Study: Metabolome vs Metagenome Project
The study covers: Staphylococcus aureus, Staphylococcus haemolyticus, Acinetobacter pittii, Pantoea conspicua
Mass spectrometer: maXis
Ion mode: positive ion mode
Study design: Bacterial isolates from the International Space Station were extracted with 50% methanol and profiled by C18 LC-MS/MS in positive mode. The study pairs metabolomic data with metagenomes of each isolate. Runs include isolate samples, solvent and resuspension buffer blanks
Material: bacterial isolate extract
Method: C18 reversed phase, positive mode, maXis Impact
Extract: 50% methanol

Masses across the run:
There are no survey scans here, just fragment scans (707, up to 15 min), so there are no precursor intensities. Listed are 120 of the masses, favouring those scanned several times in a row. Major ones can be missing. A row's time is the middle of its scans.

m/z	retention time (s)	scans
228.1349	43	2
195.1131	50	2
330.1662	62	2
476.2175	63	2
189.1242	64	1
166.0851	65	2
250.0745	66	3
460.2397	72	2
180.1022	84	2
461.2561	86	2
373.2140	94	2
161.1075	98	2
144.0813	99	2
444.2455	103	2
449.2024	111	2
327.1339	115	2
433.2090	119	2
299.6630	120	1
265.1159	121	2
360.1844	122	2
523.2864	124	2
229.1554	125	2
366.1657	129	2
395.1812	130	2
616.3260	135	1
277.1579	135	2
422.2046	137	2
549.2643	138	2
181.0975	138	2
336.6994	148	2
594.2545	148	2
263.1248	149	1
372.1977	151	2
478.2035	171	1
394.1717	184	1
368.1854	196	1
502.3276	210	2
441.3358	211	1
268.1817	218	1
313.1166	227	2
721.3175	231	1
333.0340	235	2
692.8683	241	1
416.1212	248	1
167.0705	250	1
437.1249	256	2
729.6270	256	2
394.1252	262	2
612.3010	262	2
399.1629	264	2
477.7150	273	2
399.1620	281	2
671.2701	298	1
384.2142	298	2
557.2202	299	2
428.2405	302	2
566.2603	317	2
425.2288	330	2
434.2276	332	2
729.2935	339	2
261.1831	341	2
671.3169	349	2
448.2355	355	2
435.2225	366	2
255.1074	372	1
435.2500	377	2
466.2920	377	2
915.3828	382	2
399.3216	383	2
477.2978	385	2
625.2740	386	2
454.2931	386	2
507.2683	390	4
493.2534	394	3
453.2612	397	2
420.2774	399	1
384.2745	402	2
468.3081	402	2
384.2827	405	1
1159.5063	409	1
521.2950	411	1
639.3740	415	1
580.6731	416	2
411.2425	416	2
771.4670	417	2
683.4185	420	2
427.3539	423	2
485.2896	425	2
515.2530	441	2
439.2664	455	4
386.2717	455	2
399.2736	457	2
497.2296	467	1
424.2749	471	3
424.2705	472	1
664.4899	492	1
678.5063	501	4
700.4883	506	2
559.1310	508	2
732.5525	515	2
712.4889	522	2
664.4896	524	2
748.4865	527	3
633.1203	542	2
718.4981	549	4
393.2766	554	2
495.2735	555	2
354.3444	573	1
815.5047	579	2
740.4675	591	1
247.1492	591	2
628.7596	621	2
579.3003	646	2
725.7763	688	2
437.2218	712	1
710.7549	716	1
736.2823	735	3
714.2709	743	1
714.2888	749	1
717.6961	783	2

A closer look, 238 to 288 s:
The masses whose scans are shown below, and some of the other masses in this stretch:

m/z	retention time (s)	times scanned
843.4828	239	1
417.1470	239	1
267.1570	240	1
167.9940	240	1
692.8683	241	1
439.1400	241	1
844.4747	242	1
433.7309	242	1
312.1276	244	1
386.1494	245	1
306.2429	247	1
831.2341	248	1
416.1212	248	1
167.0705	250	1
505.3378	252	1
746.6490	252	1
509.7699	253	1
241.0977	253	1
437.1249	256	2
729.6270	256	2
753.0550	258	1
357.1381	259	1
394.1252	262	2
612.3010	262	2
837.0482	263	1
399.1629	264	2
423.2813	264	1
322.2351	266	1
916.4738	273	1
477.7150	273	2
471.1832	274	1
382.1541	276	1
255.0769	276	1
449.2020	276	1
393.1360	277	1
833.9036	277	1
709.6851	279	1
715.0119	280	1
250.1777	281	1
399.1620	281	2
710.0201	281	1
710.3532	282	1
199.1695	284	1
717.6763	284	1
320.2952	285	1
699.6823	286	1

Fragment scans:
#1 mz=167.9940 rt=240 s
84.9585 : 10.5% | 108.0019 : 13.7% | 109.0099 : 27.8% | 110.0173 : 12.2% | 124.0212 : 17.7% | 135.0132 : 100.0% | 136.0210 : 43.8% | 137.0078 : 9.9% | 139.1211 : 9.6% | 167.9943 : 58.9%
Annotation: Tentatively 2-Mercaptobenzothiazole, Sc1nc2ccccc2s1 (C7H5NS2, [M+H]+). The call may need more than this one scan. (p = 0.58).
Structure candidates for C7H5NS2 [M+H]+, most likely first: 2-Mercaptobenzothiazole, Sc1nc2ccccc2s1, p=0.58 | other, p=0.42
Peaks: 167.9943 C7H6NS2+ (precursor) | 136.0210 C7H6NS+ (S lost) | 135.0132 C7H5NS+• | 124.0212 C6H6NS+ (CS lost) | 109.0099 C6H5S+ (CHNS lost) | 108.0019 C6H4S+•

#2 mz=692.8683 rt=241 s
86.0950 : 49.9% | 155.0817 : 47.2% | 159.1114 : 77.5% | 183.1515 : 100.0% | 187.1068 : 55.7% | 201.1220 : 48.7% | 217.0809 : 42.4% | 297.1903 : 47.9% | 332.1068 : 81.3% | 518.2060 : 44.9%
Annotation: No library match. Formula: undetermined.

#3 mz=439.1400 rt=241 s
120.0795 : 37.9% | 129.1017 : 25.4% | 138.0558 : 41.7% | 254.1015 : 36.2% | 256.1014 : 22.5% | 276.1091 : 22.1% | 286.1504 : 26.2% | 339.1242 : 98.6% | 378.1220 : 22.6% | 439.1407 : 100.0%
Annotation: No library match. Formula: undetermined. By mass alone: 138.0558 C7H8NO2+.

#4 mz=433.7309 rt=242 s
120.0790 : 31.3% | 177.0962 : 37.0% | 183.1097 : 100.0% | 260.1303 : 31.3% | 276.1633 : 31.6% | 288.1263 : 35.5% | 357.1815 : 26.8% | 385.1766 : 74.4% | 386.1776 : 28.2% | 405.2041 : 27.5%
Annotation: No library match. Formula: undetermined.

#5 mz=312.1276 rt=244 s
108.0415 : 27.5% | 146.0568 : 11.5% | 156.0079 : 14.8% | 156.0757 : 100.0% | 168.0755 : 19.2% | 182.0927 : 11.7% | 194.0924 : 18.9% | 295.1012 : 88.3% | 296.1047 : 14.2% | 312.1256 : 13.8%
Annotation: Best ion formula, uncertain: C15H22NO4S+. The call may need more than this one scan. (p = 0.53).
Peaks: 312.1256 C15H22NO4S+ (precursor) | 295.1012 C15H19O4S+ (NH3 lost) | 194.0924 C11H14O3+• | 182.0927 C10H14O3+•

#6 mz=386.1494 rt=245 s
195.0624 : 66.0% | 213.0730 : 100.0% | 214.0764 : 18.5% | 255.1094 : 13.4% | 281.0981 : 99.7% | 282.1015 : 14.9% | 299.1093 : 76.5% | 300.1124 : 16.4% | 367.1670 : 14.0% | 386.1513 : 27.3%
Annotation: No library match. Formula: undetermined.

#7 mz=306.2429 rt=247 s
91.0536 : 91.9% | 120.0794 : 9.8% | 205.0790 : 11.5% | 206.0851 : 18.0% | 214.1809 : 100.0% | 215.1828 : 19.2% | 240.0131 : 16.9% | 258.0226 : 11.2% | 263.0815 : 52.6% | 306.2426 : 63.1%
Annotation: The ion is C19H32NO2+. (p = 0.99).
Peaks: 306.2426 C19H32NO2+ (precursor) | 214.1809 C12H24NO2+ (C7H8 lost) | 91.0536 C7H7+

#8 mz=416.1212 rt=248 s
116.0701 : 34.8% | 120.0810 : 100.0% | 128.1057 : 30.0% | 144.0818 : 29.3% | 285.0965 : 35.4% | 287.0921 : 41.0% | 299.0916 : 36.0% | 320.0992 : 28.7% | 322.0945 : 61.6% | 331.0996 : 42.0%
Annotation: Reads as iron adduct ion (FeC17H30NO5S+). (p = 0.52)

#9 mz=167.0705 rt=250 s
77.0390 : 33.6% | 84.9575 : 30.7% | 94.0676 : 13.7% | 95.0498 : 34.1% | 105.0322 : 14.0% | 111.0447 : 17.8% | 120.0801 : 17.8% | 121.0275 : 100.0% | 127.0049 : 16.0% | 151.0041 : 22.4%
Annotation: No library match. Ranked ion formulas (unconfirmed): C9H11O3+, score 0.79. The first would be C9H10O3 as [M+H]+. Assuming C9H11O3+: assigned ions: 121.0275 C7H5O2+, 111.0447 C6H7O2+, 95.0498 C6H7O+, 77.0390 C6H5+. Mass differences fit C2H6O to 121.0275.

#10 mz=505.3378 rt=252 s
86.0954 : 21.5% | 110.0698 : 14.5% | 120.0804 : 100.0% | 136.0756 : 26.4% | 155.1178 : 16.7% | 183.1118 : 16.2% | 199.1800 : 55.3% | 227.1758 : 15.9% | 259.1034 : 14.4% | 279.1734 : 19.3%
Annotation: Best ion formula, uncertain: C27H45N4O5+. (p = 0.57).
Peaks: 259.1034 C9H15N4O5+ | 227.1758 C12H23N2O2+ | 199.1800 C11H23N2O+ | 183.1118 C9H15N2O2+ | 155.1178 C8H15N2O+ | 136.0756 C8H10NO+ | 120.0804 C8H10N+ | 86.0954 C5H12N+

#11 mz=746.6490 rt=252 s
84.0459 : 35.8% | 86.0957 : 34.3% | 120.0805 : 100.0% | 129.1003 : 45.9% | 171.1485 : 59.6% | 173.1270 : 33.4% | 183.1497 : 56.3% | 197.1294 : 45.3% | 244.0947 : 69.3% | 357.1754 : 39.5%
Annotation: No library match. Formula: undetermined. By mass alone: 120.0805 C8H10N+, 86.0957 C5H12N+. Often a marker: 120.0805 (phenylalanine immonium), 86.0957 (leucine or isoleucine immonium); isomers are possible.

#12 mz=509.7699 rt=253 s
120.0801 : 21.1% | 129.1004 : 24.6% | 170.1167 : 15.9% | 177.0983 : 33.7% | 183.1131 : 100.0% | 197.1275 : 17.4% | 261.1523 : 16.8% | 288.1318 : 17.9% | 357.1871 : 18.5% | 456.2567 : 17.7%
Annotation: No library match. Formula: undetermined. By mass alone: 120.0801 C8H10N+. Often a marker: 120.0801 (phenylalanine immonium); isomers are possible.

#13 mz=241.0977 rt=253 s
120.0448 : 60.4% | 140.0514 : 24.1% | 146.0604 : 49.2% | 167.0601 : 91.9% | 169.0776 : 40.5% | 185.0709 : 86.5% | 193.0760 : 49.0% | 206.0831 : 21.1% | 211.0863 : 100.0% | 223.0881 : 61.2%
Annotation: Ion C14H13N2O2+, likely [M+H]+ of C14H12N2O2; structure open. (p = 0.90).
Peaks: 211.0863 C13H11N2O+ (CH2O lost) | 206.0831 C14H10N2+• | 193.0760 C13H9N2+ (CH4O2 lost) | 185.0709 C11H9N2O+ (C3H4O lost) | 167.0601 C11H7N2+ (C3H6O2 lost) | 146.0604 C9H8NO+ (C5H5NO lost) | 120.0448 C7H6NO+

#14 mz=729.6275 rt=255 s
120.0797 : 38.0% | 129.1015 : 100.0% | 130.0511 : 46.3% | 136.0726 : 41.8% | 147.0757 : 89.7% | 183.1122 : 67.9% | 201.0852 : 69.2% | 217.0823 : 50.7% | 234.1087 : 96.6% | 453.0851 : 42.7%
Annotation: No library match. Formula: undetermined. By mass alone: 147.0757 C5H11N2O3+.

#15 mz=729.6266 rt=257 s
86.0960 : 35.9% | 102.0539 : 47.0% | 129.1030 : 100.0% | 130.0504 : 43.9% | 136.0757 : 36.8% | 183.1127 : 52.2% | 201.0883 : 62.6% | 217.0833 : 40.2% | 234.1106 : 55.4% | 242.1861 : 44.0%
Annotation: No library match. Formula: undetermined. By mass alone: 136.0757 C8H10NO+, 130.0504 C5H8NO3+, 129.1030 C6H13N2O+, 102.0539 C4H8NO2+, 86.0960 C5H12N+. Often a marker: 136.0757 (tyrosine immonium), 86.0960 (leucine or isoleucine immonium); isomers are possible.

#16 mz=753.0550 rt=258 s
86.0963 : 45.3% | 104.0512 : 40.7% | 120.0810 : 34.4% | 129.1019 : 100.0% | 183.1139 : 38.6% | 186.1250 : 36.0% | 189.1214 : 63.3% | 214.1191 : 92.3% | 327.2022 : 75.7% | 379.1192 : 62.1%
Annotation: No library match. Formula: undetermined. By mass alone: 120.0810 C8H10N+, 86.0963 C5H12N+. Often a marker: 120.0810 (phenylalanine immonium), 86.0963 (leucine or isoleucine immonium); isomers are possible.

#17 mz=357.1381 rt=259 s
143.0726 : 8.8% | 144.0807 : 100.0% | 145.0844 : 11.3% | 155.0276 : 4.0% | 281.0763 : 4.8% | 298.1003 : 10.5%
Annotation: Tentatively bacillamide C, CC(=O)NC(C)c1nc(C(=O)NCCc2c[nH]c3ccccc23)cs1 (C18H20N4O2S, [M+H]+). (p = 0.64).
Structure candidates for C18H20N4O2S [M+H]+, most likely first: bacillamide C, CC(=O)NC(C)c1nc(C(=O)NCCc2c[nH]c3ccccc23)cs1, p=0.64 | other, p=0.36
Peaks: 298.1003 C16H16N3OS+ (C2H5NO lost) | 155.0276 C6H7N2OS+ | 144.0807 C10H10N+

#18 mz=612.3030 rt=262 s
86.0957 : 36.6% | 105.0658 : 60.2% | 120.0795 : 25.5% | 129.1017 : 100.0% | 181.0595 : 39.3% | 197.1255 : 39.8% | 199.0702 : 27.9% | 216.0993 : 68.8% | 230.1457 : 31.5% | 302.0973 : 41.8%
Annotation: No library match. Formula: undetermined. By mass alone: 86.0957 C5H12N+. Often a marker: 86.0957 (leucine or isoleucine immonium); isomers are possible.

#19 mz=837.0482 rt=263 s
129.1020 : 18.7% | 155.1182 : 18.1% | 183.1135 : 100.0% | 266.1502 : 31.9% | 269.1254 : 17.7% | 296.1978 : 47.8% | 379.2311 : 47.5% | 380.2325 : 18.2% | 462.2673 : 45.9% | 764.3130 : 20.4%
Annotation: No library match. Formula: undetermined. By mass alone: 155.1182 C8H15N2O+.

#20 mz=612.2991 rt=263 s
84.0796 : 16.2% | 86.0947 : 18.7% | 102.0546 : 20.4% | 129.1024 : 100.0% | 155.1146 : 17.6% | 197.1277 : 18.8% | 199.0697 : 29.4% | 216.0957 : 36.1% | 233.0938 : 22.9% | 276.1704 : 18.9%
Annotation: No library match. Formula: undetermined. By mass alone: 129.1024 C6H13N2O+, 102.0546 C4H8NO2+.

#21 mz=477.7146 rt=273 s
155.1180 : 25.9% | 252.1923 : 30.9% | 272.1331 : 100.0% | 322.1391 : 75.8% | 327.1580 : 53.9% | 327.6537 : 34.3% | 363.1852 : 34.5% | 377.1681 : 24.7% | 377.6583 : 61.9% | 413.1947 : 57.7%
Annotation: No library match. Formula: undetermined. By mass alone: 155.1180 C8H15N2O+.

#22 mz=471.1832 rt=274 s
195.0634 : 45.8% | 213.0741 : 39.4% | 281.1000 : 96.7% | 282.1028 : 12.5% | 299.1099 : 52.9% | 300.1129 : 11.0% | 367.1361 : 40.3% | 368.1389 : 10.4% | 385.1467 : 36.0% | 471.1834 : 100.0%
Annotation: Likely CC(O)CC(=O)OC(C)CC(=O)OC(C)CC(=O)OC(C)CC(=O)OC(C)CC(=O)O (C20H32O11, [M+Na]+). (p = 0.77). Class: Carboxylic acids and derivatives.
Structure candidates for C20H32O11 [M+Na]+, most likely first: CC(O)CC(=O)OC(C)CC(=O)OC(C)CC(=O)OC(C)CC(=O)OC(C)CC(=O)O, p=0.77 | other, p=0.23
Peaks: 471.1834 C20H32NaO11+ (precursor) | 299.1099 C12H20NaO7+ | 213.0741 C8H14NaO5+ | 195.0634 C8H12NaO4+

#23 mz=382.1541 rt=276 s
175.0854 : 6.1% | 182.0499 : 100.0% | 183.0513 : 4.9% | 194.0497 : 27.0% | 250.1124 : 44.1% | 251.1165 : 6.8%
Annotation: Likely CSc1nc(NCC=C(C)C)c2ncn(C3OC(CO)C(O)C3O)c2n1 (C16H23N5O4S, [M+H]+). (p = 0.75). Class: Purine nucleosides.
Structure candidates for C16H23N5O4S [M+H]+, most likely first: CSc1nc(NCC=C(C)C)c2ncn(C3OC(CO)C(O)C3O)c2n1, p=0.75 | other, p=0.25
Peaks: 250.1124 C11H16N5S+ (*n1cnc2c(NCC=C(C)C)nc(SC)nc21) | 194.0497 C7H8N5S+ | 182.0499 C6H8N5S+

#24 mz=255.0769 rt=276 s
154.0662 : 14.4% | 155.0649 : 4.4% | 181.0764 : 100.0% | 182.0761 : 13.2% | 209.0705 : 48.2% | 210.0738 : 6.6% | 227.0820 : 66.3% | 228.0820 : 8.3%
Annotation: Ion C14H11N2O3+, likely [M+H]+ of C14H10N2O3; structure open. (p = 0.97).
Structure candidates for C14H10N2O3 [M+H]+, most likely first: 9H-Pyrido(3,4-b)indole-3-carboxylic acid, 1-acetyl-, CC(=O)c1nc(C(=O)O)cc2c1[nH]c1ccccc12, p=0.15 | O=C(O)c1cc2c([nH]c3ccccc32)c(C=CO)n1 (in silico), p=0.10 | other, p=0.75
Peaks: 227.0820 C13H11N2O2+ (CO lost) | 209.0705 C13H9N2O+ (CH2O2 lost) | 181.0764 C12H9N2+ (C2H2O3 lost)

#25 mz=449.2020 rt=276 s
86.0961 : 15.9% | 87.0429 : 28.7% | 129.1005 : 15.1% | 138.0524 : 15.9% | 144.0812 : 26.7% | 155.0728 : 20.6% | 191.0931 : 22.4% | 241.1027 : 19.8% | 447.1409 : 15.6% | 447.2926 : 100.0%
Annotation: Comes out with scan 22, and together they fit one molecule, C20H32O11, as [M+Na]+ there and [M+H]+ here. Without that clue: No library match. Formula: undetermined. By mass alone: 144.0812 C10H10N+, 86.0961 C5H12N+. Often a marker: 86.0961 (leucine or isoleucine immonium); isomers are possible.

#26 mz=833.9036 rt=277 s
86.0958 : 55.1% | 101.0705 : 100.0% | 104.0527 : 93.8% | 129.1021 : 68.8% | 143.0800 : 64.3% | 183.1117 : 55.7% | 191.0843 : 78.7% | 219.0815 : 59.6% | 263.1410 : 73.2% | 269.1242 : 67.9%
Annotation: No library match. Formula: undetermined. By mass alone: 101.0705 C4H9N2O+, 86.0958 C5H12N+. Often a marker: 86.0958 (leucine or isoleucine immonium); isomers are possible.

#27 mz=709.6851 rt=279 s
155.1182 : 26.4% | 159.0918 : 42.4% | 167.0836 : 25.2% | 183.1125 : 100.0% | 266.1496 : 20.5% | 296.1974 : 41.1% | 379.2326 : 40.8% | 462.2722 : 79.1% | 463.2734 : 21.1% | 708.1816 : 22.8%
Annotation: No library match. Formula: undetermined. By mass alone: 159.0918 C10H11N2+, 155.1182 C8H15N2O+. Often a marker: 159.0918 (tryptophan immonium); isomers are possible.

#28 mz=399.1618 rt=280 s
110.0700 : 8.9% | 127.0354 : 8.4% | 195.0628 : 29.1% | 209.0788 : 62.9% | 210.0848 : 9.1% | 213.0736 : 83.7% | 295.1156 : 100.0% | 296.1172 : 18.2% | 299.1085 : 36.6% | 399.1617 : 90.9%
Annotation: Ion C17H28NaO9+, likely [M+Na]+ of C17H28O9; structure open. (p = 0.94). Class: Carboxylic acids and derivatives.
Structure candidates for C17H28O9 [M+Na]+, most likely first: COC(=O)CC(C)OC(=O)CC(C)OC(=O)CC(C)OC(=O)CC(C)O (in silico), p=0.20 | other, p=0.80
Peaks: 399.1617 C17H28NaO9+ (precursor) | 299.1085 C12H20NaO7+ | 213.0736 C8H14NaO5+ | 209.0788 C9H14NaO4+ | 195.0628 C8H12NaO4+

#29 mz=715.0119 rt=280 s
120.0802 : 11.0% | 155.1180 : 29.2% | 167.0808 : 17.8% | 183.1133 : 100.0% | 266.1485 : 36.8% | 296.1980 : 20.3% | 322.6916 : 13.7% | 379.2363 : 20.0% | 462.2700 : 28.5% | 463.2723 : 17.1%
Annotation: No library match. Formula: undetermined. By mass alone: 155.1180 C8H15N2O+, 120.0802 C8H10N+.

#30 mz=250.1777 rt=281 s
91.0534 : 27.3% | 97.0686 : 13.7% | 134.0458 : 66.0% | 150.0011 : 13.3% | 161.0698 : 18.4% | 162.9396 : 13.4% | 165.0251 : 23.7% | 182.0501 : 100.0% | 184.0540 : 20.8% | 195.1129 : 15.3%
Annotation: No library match. Formula: undetermined. By mass alone: 91.0534 C7H7+. Often a marker: 91.0534 (benzyl or tropylium); isomers are possible.

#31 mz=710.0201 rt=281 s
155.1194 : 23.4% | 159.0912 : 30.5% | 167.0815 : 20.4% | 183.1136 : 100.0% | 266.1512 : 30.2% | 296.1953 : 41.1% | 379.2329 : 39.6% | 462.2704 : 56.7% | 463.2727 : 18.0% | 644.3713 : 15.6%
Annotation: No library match. Formula: undetermined. By mass alone: 159.0912 C10H11N2+. Often a marker: 159.0912 (tryptophan immonium); isomers are possible.

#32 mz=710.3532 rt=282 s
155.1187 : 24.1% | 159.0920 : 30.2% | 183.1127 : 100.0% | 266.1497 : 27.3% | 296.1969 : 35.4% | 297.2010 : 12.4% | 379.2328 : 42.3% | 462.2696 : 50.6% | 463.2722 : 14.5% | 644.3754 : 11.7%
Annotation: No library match. Formula: undetermined. By mass alone: 155.1187 C8H15N2O+.

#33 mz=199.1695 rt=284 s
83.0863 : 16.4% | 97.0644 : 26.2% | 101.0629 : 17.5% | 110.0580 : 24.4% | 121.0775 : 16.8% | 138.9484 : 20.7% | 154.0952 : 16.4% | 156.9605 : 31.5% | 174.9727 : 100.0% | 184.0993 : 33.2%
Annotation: Best ion formula, uncertain: C12H23O2+. Some main peaks are unassigned, so the spectrum may be mixed.

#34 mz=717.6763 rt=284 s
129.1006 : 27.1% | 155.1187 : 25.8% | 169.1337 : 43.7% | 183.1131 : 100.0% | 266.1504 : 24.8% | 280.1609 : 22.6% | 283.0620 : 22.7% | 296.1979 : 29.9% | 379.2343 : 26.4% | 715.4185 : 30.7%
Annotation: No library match. Formula: undetermined. By mass alone: 169.1337 C9H17N2O+, 155.1187 C8H15N2O+.

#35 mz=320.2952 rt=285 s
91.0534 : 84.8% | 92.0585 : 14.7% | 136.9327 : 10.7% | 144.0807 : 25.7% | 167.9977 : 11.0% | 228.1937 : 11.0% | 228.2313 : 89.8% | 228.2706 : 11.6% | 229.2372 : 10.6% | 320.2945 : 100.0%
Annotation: The ion is C21H38NO+. (p = 0.94). Class: Benzene and substituted derivatives.
Structure candidates for C21H38NO [M]+, most likely first: benzyl-(2-hydroxydodecyl)-dimethylazanium, CCCCCCCCCCC(O)C[N+](C)(C)Cc1ccccc1, p=0.21 | other, p=0.79
Peaks: 320.2945 C21H38NO+ (precursor) | 228.2313 C14H30NO+ (C7H8 lost) | 91.0534 C7H7+

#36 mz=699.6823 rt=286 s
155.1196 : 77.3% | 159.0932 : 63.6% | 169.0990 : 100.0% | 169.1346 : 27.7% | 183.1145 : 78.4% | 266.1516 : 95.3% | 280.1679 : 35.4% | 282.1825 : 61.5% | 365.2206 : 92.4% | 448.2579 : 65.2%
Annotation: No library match. Formula: undetermined.

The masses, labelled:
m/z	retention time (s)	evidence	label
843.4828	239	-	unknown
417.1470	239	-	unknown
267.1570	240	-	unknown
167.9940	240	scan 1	tentatively 2-Mercaptobenzothiazole, C7H5NS2 [M+H]+, usually a lab contaminant
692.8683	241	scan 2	unknown
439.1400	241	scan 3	unknown
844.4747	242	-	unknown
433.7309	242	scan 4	unknown
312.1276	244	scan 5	tentatively C15H22NO4S+
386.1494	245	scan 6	unknown
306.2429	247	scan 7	C19H32NO2+
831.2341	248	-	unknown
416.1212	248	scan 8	probably an iron adduct ion
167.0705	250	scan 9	unknown
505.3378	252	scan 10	tentatively C27H45N4O5+
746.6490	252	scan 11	unknown
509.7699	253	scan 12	unknown
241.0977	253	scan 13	probably C14H12N2O2 [M+H]+
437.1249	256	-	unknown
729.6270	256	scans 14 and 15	unknown
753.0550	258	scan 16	unknown
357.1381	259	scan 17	tentatively bacillamide C, C18H20N4O2S [M+H]+
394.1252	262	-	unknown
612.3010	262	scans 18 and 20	unknown
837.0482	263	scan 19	unknown
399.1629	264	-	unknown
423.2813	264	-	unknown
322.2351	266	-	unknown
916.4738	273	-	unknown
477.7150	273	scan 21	unknown
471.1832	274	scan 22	likely CC(O)CC(=O)OC(C)CC(=O)OC(C)CC(=O)OC(C)CC(=O)OC(C)CC(=O)O, C20H32O11 [M+Na]+
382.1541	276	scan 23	likely CSc1nc(NCC=C(C)C)c2ncn(C3OC(CO)C(O)C3O)c2n1, C16H23N5O4S [M+H]+
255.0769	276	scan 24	probably C14H10N2O3 [M+H]+
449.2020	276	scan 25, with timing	probably [M+H]+ of the molecule that gives 471.1832 (C20H32O11)
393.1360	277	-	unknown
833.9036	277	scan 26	unknown
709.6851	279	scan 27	unknown
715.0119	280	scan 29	unknown
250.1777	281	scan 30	unknown
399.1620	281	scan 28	probably C17H28O9 [M+Na]+
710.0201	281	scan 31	unknown
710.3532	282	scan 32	unknown
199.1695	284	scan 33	tentatively C12H23O2+ (the spectrum may be mixed)
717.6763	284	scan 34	unknown
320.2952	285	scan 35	C21H38NO+
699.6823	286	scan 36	unknown

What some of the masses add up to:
- At 274 s, 2 masses probably come from one molecule, likely CC(O)CC(=O)OC(C)CC(=O)OC(C)CC(=O)OC(C)CC(=O)OC(C)CC(=O)O (C20H32O11): 471.1832 [M+Na]+ and 449.2020 [M+H]+.